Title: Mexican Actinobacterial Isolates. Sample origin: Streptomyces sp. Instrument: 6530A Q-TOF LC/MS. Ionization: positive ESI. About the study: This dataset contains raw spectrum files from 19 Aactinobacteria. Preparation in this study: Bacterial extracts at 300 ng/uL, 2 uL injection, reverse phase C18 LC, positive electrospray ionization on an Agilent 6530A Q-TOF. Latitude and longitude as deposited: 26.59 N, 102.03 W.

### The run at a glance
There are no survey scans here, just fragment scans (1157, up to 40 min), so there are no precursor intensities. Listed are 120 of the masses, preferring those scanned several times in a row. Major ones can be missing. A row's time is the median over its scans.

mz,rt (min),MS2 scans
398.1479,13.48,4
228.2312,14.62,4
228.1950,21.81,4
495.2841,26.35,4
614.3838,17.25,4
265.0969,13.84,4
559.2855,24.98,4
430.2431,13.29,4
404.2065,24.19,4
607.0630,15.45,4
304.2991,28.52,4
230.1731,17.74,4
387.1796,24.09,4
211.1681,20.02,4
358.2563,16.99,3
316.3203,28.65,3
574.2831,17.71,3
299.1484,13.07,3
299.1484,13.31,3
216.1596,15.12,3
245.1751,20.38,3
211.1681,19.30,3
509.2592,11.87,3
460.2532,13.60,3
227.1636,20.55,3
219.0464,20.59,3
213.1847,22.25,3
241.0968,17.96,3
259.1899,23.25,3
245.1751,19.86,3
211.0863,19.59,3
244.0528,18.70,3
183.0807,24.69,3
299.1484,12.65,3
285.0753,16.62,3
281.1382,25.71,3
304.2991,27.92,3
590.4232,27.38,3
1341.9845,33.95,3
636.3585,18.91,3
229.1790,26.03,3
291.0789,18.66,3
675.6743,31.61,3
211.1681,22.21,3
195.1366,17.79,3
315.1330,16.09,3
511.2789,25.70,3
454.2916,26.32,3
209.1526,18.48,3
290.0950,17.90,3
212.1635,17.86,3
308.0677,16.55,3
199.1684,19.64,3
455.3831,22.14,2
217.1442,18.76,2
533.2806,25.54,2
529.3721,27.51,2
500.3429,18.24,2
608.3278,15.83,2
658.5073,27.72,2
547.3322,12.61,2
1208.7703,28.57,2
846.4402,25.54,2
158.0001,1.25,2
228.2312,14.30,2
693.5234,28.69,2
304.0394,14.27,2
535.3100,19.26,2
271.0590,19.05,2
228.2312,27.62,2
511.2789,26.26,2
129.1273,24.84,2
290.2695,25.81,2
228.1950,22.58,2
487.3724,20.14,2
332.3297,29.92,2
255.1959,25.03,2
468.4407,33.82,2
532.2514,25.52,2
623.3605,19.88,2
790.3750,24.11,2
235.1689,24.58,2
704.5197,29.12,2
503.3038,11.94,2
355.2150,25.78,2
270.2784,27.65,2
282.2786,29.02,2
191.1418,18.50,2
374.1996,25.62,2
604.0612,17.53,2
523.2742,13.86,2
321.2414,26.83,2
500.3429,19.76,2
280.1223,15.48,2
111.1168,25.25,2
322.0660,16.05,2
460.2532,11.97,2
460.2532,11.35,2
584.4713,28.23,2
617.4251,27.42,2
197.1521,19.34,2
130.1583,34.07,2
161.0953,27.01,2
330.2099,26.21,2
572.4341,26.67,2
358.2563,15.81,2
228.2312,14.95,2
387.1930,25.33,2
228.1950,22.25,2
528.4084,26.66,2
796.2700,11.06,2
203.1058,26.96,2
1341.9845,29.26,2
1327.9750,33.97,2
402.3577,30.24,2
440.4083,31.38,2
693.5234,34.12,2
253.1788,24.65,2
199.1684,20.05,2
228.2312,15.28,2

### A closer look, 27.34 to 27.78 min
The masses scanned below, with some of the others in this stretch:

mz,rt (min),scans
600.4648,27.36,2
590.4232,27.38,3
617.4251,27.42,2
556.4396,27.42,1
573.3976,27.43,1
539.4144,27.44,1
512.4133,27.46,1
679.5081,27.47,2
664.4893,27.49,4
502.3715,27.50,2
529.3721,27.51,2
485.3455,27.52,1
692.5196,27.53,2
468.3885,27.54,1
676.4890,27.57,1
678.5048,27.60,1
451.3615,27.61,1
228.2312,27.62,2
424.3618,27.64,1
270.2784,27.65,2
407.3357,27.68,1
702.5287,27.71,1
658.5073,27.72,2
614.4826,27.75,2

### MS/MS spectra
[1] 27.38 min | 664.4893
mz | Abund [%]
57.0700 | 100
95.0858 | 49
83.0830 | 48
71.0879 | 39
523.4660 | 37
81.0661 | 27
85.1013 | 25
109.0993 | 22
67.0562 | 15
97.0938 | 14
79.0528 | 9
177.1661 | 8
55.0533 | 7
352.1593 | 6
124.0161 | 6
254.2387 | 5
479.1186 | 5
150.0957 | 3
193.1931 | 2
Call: Level 3: PE 30:0 | C35H70NO8P | [M+H]+. Sum composition; the individual chains are not resolved.
Assigned peaks: 55.0533 C4H7+ | 57.0700 C4H9+ | 79.0528 C6H7+ | 85.1013 C6H13+ | 95.0858 C7H11+ | 109.0993 C8H13+

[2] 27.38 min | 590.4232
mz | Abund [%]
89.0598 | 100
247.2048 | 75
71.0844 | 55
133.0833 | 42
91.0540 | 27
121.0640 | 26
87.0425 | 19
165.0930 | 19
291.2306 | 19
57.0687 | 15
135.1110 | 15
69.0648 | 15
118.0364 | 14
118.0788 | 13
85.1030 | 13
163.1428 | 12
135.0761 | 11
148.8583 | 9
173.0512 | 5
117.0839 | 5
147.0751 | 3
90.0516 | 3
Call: [M+NH4]+ of C31H56O9, probably CCCCCCCCCc1ccc(OCCOCCOCCOCCOCCOCCOCCOCCO)cc1.
Assigned peaks: 57.0687 C4H9+ from *CCCC | 71.0844 C5H11+ from *CCCCC | 87.0425 C4H7O2+ | 91.0540 C7H7+ benzyl/tropylium | 121.0640 C8H9O+ | 247.2048 C17H27O+ from *CCOc1ccc(CCCCCCCCC)cc1 | 291.2306 C19H31O2+ from *CCOCCOc1ccc(CCCCCCCCC)cc1
Ranked candidates for C31H56O9 [M+NH4]+: CCCCCCCCCc1ccc(OCCOCCOCCOCCOCCOCCOCCOCCO)cc1 72% | something else 28%

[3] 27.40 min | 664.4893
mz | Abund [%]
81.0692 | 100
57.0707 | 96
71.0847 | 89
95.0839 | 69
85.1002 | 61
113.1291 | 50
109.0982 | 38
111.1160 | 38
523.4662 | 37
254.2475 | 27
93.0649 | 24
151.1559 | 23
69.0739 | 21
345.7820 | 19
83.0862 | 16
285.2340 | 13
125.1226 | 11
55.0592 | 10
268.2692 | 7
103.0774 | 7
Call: PE 30:0, C35H70NO8P, [M+H]+; phosphatidylethanolamine by its class-specific fragments. Only the total of carbons and double bonds is known.
Assigned peaks: 57.0707 C4H9+ | 71.0847 C5H11+ | 81.0692 C6H9+ | 83.0862 C6H11+ | 85.1002 C6H13+ | 95.0839 C7H11+ | 111.1160 C8H15+ | 254.2475 C16H32NO+

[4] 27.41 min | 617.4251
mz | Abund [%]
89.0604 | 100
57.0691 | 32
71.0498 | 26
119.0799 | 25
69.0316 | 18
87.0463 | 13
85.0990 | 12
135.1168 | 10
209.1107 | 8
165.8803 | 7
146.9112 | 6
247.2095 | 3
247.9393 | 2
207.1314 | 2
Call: [M+H]+ of C33H60O10; a weak lead is Nonoxynol-9, CCCCCCCCCc1ccc(OCCOCCOCCOCCOCCOCCOCCOCCOCCO)cc1 or something close to it.
Assigned peaks: 57.0691 C4H9+ | 69.0316 C4H5O+ | 71.0498 C4H7O+ | 89.0604 C4H9O2+ | 135.1168 C10H15+
Ranked candidates for C33H60O10 [M+H]+: Nonoxynol-9, CCCCCCCCCc1ccc(OCCOCCOCCOCCOCCOCCOCCOCCOCCO)cc1 44% | something else 56%

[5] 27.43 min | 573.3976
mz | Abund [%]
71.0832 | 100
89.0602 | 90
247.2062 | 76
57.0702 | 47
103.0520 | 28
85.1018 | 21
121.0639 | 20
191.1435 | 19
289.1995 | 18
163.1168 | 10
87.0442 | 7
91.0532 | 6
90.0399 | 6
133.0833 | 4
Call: Elutes with scan 2, and the two masses fit one molecule, C31H56O9, as [M+NH4]+ there and [M+H]+ here. The ion is then C31H57O9+.
Assigned peaks: 57.0702 C4H9+ | 85.1018 C6H13+ | 87.0442 C4H7O2+ | 91.0532 C7H7+ | 121.0639 C8H9O+ | 191.1435 C13H19O+ | 247.2062 C17H27O+ | 289.1995 C15H29O5+

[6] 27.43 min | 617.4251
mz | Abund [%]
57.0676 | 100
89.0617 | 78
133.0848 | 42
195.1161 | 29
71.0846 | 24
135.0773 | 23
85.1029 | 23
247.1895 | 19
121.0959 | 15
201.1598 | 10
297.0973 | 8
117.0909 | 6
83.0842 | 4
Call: Best ion formula, uncertain: C33H61O10+. Some main peaks are unassigned, so the spectrum may be mixed.

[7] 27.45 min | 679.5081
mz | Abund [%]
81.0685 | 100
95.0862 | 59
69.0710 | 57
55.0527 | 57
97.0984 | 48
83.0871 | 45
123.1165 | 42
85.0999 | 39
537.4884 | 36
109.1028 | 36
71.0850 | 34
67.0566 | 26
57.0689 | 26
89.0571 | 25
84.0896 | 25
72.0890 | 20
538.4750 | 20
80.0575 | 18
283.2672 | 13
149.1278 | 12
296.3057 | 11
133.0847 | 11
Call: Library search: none. No formula scored well. Fragments with one fitting formula: 109.1028 C8H13+, 95.0862 C7H11+, 85.0999 C6H13+, 83.0871 C6H11+, 71.0850 C5H11+, 69.0710 C5H9+, 57.0689 C4H9+, 55.0527 C4H7+.

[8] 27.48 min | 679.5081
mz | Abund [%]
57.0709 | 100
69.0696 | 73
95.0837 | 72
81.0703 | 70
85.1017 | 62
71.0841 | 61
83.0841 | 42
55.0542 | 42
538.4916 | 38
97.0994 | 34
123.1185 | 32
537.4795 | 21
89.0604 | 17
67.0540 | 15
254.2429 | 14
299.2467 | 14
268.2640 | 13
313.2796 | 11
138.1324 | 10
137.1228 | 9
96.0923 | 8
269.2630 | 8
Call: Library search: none. No formula scored well. Losses from the precursor: C2H8NO4P to 538.4916. Fragments with one fitting formula: 123.1185 C9H15+, 97.0994 C7H13+, 89.0604 C4H9O2+, 85.1017 C6H13+, 83.0841 C6H11+, 81.0703 C6H9+, 71.0841 C5H11+, 69.0696 C5H9+, 57.0709 C4H9+, 55.0542 C4H7+. Commonly read as 89.0604 (polyethylene glycol unit), though other structures fit.

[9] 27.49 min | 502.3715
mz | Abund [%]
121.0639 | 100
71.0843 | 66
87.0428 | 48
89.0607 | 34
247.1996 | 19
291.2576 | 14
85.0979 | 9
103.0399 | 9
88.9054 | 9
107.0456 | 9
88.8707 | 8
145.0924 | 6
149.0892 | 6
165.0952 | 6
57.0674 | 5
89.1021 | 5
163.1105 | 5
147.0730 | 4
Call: Likely formula C27H48O7 ([M+NH4]+, ion C27H52NO7+). This scan alone may not settle the call.
Assigned peaks: 71.0843 C5H11+ | 87.0428 C4H7O2+ | 103.0399 C4H7O3+ | 121.0639 C8H9O+ | 163.1105 C11H15O+
Ranked candidates for C27H48O7 [M+NH4]+: CCCCCCCCCc1ccc(OCCOCCOCCOCCOCCOCCO)cc1 38% | CCCCCCC(C)(C)c1ccc(OCCOCCOCCOCCOCCOCCO)cc1 5% | CCCCCCCCCc1ccccc1OCCOCCOCCOCCOCCOCCO 3% | something else 54%

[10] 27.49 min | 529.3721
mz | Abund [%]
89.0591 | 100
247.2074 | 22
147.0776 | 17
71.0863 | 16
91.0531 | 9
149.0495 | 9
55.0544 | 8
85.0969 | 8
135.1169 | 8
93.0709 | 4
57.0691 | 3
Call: Ion formula C29H53O8+; adduct and structure open. Another ion of the same compound would help confirm this.
Assigned peaks: 55.0544 C4H7+ | 71.0863 C5H11+ | 91.0531 C7H7+ | 93.0709 C7H9+ | 135.1169 C10H15+ | 247.2074 C17H27O+

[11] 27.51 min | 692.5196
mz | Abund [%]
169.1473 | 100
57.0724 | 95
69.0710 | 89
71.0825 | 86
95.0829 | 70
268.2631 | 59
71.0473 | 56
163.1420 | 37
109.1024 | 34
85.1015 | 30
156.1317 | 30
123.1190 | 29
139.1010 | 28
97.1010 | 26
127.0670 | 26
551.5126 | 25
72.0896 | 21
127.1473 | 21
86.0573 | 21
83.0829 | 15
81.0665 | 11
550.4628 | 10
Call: Best ion formula, uncertain: C37H75NO8P+. Class: Glycerophospholipids.
Assigned peaks: 69.0710 C5H9+ | 71.0473 C4H7O+ | 85.1015 C6H13+ | 97.1010 C7H13+ | 109.1024 C8H13+ | 127.1473 C9H19+ | 268.2631 C17H34NO+

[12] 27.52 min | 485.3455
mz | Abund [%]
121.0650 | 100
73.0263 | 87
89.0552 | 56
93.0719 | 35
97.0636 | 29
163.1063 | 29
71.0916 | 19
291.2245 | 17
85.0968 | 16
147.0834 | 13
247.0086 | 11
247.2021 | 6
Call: Best ion formula, uncertain: C27H49O7+. Another ion of the same compound would help confirm this. Some main peaks are unassigned, so the spectrum may be mixed.

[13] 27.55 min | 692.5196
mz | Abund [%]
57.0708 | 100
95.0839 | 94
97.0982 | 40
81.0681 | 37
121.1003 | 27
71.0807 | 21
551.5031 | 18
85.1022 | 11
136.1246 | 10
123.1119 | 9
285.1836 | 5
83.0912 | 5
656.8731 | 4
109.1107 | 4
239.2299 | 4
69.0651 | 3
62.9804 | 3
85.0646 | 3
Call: Likely the lipid PE 32:0 (C37H74NO8P, [M+H]+).
Assigned peaks: 57.0708 C4H9+ | 81.0681 C6H9+ | 85.1022 C6H13+ | 95.0839 C7H11+ | 121.1003 C9H13+ | 551.5031 C35H67O4+

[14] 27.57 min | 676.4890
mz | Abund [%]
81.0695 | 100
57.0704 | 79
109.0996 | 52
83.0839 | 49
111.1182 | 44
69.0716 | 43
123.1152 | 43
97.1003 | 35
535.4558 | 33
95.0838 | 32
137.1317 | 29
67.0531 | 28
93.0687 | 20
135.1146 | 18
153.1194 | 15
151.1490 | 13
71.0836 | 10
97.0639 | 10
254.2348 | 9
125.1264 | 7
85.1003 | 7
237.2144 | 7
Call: Best ion formula, uncertain: C36H71NO8P+.
Assigned peaks: 57.0704 C4H9+ | 67.0531 C5H7+ | 69.0716 C5H9+ | 71.0836 C5H11+ | 81.0695 C6H9+ | 83.0839 C6H11+ | 85.1003 C6H13+ | 93.0687 C7H9+ | 95.0838 C7H11+ | 97.0639 C6H9O+ | 97.1003 C7H13+ | 109.0996 C8H13+ | 111.1182 C8H15+ | 123.1152 C9H15+ | 137.1317 C10H17+ | 151.1490 C11H19+

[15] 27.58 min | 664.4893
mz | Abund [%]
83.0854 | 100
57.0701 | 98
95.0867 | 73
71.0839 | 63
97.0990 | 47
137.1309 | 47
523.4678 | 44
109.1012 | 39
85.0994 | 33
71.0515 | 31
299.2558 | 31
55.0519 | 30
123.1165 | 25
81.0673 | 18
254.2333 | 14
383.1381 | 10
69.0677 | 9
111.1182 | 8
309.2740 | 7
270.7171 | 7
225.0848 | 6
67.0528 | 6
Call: PE 30:0, C35H70NO8P, [M+H]+; phosphatidylethanolamine by its class-specific fragments. Only the total of carbons and double bonds is known.
Assigned peaks: 57.0701 C4H9+ | 67.0528 C5H7+ | 71.0839 C5H11+ | 83.0854 C6H11+ | 85.0994 C6H13+ | 95.0867 C7H11+ | 109.1012 C8H13+ | 111.1182 C8H15+ | 123.1165 C9H15+ | 137.1309 C10H17+ | 299.2558 C18H35O3+ | 523.4678 C33H63O4+

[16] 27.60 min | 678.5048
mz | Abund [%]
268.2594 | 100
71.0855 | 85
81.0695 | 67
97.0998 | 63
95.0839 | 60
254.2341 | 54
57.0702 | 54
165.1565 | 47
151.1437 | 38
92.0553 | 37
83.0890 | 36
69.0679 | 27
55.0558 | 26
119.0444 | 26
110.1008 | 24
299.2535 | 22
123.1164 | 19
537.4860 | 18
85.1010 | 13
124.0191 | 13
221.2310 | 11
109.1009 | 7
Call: Likely formula C36H69O8P ([M+NH4]+, ion C36H73NO8P+). Class: Glycerophospholipids.
Assigned peaks: 55.0558 C4H7+ | 57.0702 C4H9+ | 69.0679 C5H9+ | 71.0855 C5H11+ | 81.0695 C6H9+ | 85.1010 C6H13+ | 95.0839 C7H11+ | 97.0998 C7H13+ | 109.1009 C8H13+ | 123.1164 C9H15+ | 537.4860 C34H65O4+

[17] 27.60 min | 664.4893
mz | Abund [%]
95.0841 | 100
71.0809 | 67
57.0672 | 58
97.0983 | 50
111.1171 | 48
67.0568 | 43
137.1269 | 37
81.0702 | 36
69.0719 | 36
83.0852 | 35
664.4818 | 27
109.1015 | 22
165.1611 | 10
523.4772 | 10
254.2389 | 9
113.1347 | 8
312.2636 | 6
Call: Ion formula C35H71NO8P+; adduct and structure open. This scan alone may not settle the call. Some main peaks are unassigned, so the spectrum may be mixed.

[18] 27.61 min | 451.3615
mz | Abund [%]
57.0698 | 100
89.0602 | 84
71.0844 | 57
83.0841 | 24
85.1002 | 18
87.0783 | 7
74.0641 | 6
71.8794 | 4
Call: [M+H]+ of C24H50O7; a weak lead is Hexaethylene glycol monododecyl ether, CCCCCCCCCCCCOCCOCCOCCOCCOCCOCCO or something close to it. Class: Organooxygen compounds.
Assigned peaks: 57.0698 C4H9+ | 71.0844 C5H11+ | 83.0841 C6H11+ | 85.1002 C6H13+

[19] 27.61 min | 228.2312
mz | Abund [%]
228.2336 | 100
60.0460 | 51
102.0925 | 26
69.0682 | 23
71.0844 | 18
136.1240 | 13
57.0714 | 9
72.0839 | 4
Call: Likely formula C14H29NO ([M+H]+, ion C14H30NO+).
Assigned peaks: 57.0714 C4H9+ | 60.0460 C2H6NO+ | 69.0682 C5H9+ | 71.0844 C5H11+ | 102.0925 C5H12NO+ | 228.2336 C14H30NO+ (precursor)
Ranked candidates for C14H29NO [M+H]+: N-dodecylacetamide, CCCCCCCCCCCCNC(C)=O 7% | Tetradecanamide, CCCCCCCCCCCCCC(N)=O 6% | NN-Dimethyllauramide, CCCCCCCCCCCC(=O)N(C)C 3% | something else 84%

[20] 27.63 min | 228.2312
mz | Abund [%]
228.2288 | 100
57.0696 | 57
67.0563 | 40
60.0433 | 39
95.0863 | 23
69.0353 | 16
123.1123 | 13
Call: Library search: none. No formula scored well. Fragments with one fitting formula: 60.0433 C2H6NO+, 57.0696 C4H9+.

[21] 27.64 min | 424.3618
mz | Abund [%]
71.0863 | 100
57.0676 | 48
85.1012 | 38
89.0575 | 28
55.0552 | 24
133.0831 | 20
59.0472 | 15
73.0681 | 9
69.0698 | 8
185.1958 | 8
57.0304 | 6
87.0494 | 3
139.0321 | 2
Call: [M+NH4]+ of C22H46O6; a weak lead is Laureth-5, CCCCCCCCCCCCOCCOCCOCCOCCOCCO or something close to it. Class: Organooxygen compounds. This scan alone may not settle the call.
Assigned peaks: 55.0552 C4H7+ | 59.0472 C3H7O+ | 69.0698 C5H9+ | 71.0863 C5H11+ | 85.1012 C6H13+

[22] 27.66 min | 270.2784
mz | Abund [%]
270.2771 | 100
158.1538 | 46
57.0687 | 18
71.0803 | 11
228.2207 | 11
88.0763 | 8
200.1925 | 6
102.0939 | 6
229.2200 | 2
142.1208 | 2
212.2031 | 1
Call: Tentatively N-octylnonanamide, CCCCCCCCNC(=O)CCCCCCCC (C17H35NO, [M+H]+).
Assigned peaks: 57.0687 C4H9+ | 88.0763 C4H10NO+ | 142.1208 C8H16NO+ | 158.1538 C9H20NO+ | 270.2771 C17H36NO+ (precursor)
Ranked candidates for C17H35NO [M+H]+: N-octylnonanamide, CCCCCCCCNC(=O)CCCCCCCC 60% | 7-methyl-N-octyloctanamide, CCCCCCCCNC(=O)CCCCCC(C)C 6% | something else 34%

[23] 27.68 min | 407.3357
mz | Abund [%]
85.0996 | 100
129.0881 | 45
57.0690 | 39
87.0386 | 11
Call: Appears at about the same time as scan 21, and the two masses fit one molecule, C22H46O6, as [M+NH4]+ there and [M+H]+ here. That would make the ion C22H47O6+.
Assigned peaks: 57.0690 C4H9+ | 85.0996 C6H13+
Ranked candidates for C22H46O6 [M+H]+: CCCCCCCCCCOCC(C)OCC(C)OCCOCCOCCO (in silico) 14% | something else 86%

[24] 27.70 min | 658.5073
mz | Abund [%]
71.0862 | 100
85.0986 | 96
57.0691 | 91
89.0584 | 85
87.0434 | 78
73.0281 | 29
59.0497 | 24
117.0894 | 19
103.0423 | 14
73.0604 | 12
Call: [M+NH4]+ of C33H68O11; a weak lead is C13-Alcohol-10-ethoxylate, CCCCCCCCCCCCCOCCOCCOCCOCCOCCOCCOCCOCCOCCOCCO or something close to it. Class: Organooxygen compounds.
Assigned peaks: 57.0691 C4H9+ | 59.0497 C3H7O+ | 71.0862 C5H11+ | 73.0281 C3H5O2+ | 87.0434 C4H7O2+ | 89.0584 C4H9O2+ | 117.0894 C6H13O2+
Ranked candidates for C33H68O11 [M+NH4]+: C13-Alcohol-10-ethoxylate, CCCCCCCCCCCCCOCCOCCOCCOCCOCCOCCOCCOCCOCCOCCO 18% | CCCCCCCCCCOCC(C)OCC(C)OCC(C)OCCOCCOCCOCCOCCOCCOCCO 4% | CCCCCCCCCCCCOCC(C)OCCOCCOCCOCCOCCOCCOCCOCCOCCO (in silico) 3% | CCCCCCCCCCCOCC(C)OCC(C)OCCOCCOCCOCCOCCOCCOCCOCCO (in silico) 3% | something else 72%

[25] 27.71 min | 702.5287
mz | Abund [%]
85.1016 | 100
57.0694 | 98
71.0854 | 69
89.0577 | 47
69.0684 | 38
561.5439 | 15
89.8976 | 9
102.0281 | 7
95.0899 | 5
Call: Best ion formula, uncertain: C35H76NO12+. This scan alone may not settle the call.
Assigned peaks: 57.0694 C4H9+ | 69.0684 C5H9+ | 71.0854 C5H11+ | 85.1016 C6H13+ | 89.0577 C4H9O2+

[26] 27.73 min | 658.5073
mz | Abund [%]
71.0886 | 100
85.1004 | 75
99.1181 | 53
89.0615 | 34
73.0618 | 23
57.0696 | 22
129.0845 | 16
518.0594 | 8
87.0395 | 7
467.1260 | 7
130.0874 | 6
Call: Best ion formula, uncertain: C33H72NO11+. This scan alone may not settle the call. Some main peaks are unassigned, so the spectrum may be mixed.

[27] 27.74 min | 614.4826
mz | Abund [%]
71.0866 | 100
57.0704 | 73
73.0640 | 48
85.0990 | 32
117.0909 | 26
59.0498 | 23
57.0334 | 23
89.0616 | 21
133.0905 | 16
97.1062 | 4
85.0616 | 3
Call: [M+NH4]+ of C31H64O10; a weak lead is CCCCCCCCCCOCC(C)OCC(C)OCC(C)OCCOCCOCCOCCOCCOCCO or something close to it. Class: Organooxygen compounds.
Assigned peaks: 57.0334 C3H5O+ | 57.0704 C4H9+ | 59.0498 C3H7O+ | 71.0866 C5H11+ | 73.0640 C4H9O+ | 117.0909 C6H13O2+

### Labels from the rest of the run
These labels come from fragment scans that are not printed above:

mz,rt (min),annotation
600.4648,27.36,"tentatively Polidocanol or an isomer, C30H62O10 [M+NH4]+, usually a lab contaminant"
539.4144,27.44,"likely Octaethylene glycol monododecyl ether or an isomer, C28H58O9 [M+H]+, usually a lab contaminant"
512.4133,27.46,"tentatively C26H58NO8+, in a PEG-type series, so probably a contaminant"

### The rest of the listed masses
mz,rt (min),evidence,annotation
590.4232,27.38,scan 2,"likely CCCCCCCCCc1ccc(OCCOCCOCCOCCOCCOCCOCCOCCO)cc1, C31H56O9 [M+NH4]+, usually a lab contaminant"
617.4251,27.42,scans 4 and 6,"tentatively Nonoxynol-9 or an isomer, C33H60O10 [M+H]+, usually a lab contaminant"
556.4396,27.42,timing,"probably [M+NH4]+ of the molecule that gives 539.4144 (likely Octaethylene glycol monododecyl ether or an isomer), usually a lab contaminant"
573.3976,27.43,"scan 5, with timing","probably [M+H]+ of the molecule that gives 590.4232 (likely CCCCCCCCCc1ccc(OCCOCCOCCOCCOCCOCCOCCOCCO)cc1), usually a lab contaminant"
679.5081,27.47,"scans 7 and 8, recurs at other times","unassigned (perhaps background, or a peak's tail)"
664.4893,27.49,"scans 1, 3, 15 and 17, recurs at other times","PE 30:0, C35H70NO8P [M+H]+ (perhaps background, or a peak's tail)"
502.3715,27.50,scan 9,probably C27H48O7 [M+NH4]+
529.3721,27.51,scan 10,probably C29H53O8+
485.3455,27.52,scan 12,tentatively C27H49O7+ (the spectrum may be mixed)
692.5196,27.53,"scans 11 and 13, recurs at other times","likely PE 32:0, C37H74NO8P [M+H]+ (perhaps background, or a peak's tail)"
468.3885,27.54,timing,"probably [M+NH4]+ of the molecule that gives 451.3615 (tentatively Hexaethylene glycol monododecyl ether or an isomer), usually a lab contaminant"
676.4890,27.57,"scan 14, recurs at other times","tentatively C36H71NO8P+ (perhaps background, or a peak's tail)"
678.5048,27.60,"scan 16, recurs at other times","probably C36H69O8P [M+NH4]+ (perhaps background, or a peak's tail)"
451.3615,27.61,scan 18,"tentatively Hexaethylene glycol monododecyl ether or an isomer, C24H50O7 [M+H]+, usually a lab contaminant"
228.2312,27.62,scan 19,probably C14H29NO [M+H]+
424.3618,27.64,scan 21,"tentatively Laureth-5 or an isomer, C22H46O6 [M+NH4]+, usually a lab contaminant"
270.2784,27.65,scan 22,"tentatively N-octylnonanamide, C17H35NO [M+H]+, usually a lab contaminant"
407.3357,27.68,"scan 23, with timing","probably [M+H]+ of the molecule that gives 424.3618 (tentatively Laureth-5 or an isomer), usually a lab contaminant"
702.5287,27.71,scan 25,tentatively C35H76NO12+
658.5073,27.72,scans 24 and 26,"tentatively C13-Alcohol-10-ethoxylate or an isomer, C33H68O11 [M+NH4]+, usually a lab contaminant"
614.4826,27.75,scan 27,"tentatively CCCCCCCCCCOCC(C)OCC(C)OCC(C)OCCOCCOCCOCCOCCOCCO or an isomer, C31H64O10 [M+NH4]+, usually a lab contaminant"

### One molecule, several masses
- At 27.38 min, 2 masses probably come from one molecule, likely CCCCCCCCCc1ccc(OCCOCCOCCOCCOCCOCCOCCOCCO)cc1 (C31H56O9), usually a lab contaminant: 590.4232 [M+NH4]+ and 573.3976 [M+H]+.
- At 27.44 min, 2 masses probably come from one molecule, likely Octaethylene glycol monododecyl ether or an isomer (C28H58O9), usually a lab contaminant: 539.4144 [M+H]+ and 556.4396 [M+NH4]+.
- At 27.61 min, 2 masses probably come from one molecule, tentatively Hexaethylene glycol monododecyl ether or an isomer (C24H50O7), usually a lab contaminant: 451.3615 [M+H]+ and 468.3885 [M+NH4]+.
- At 27.64 min, 2 masses probably come from one molecule, tentatively Laureth-5 or an isomer (C22H46O6), usually a lab contaminant: 424.3618 [M+NH4]+ and 407.3357 [M+H]+.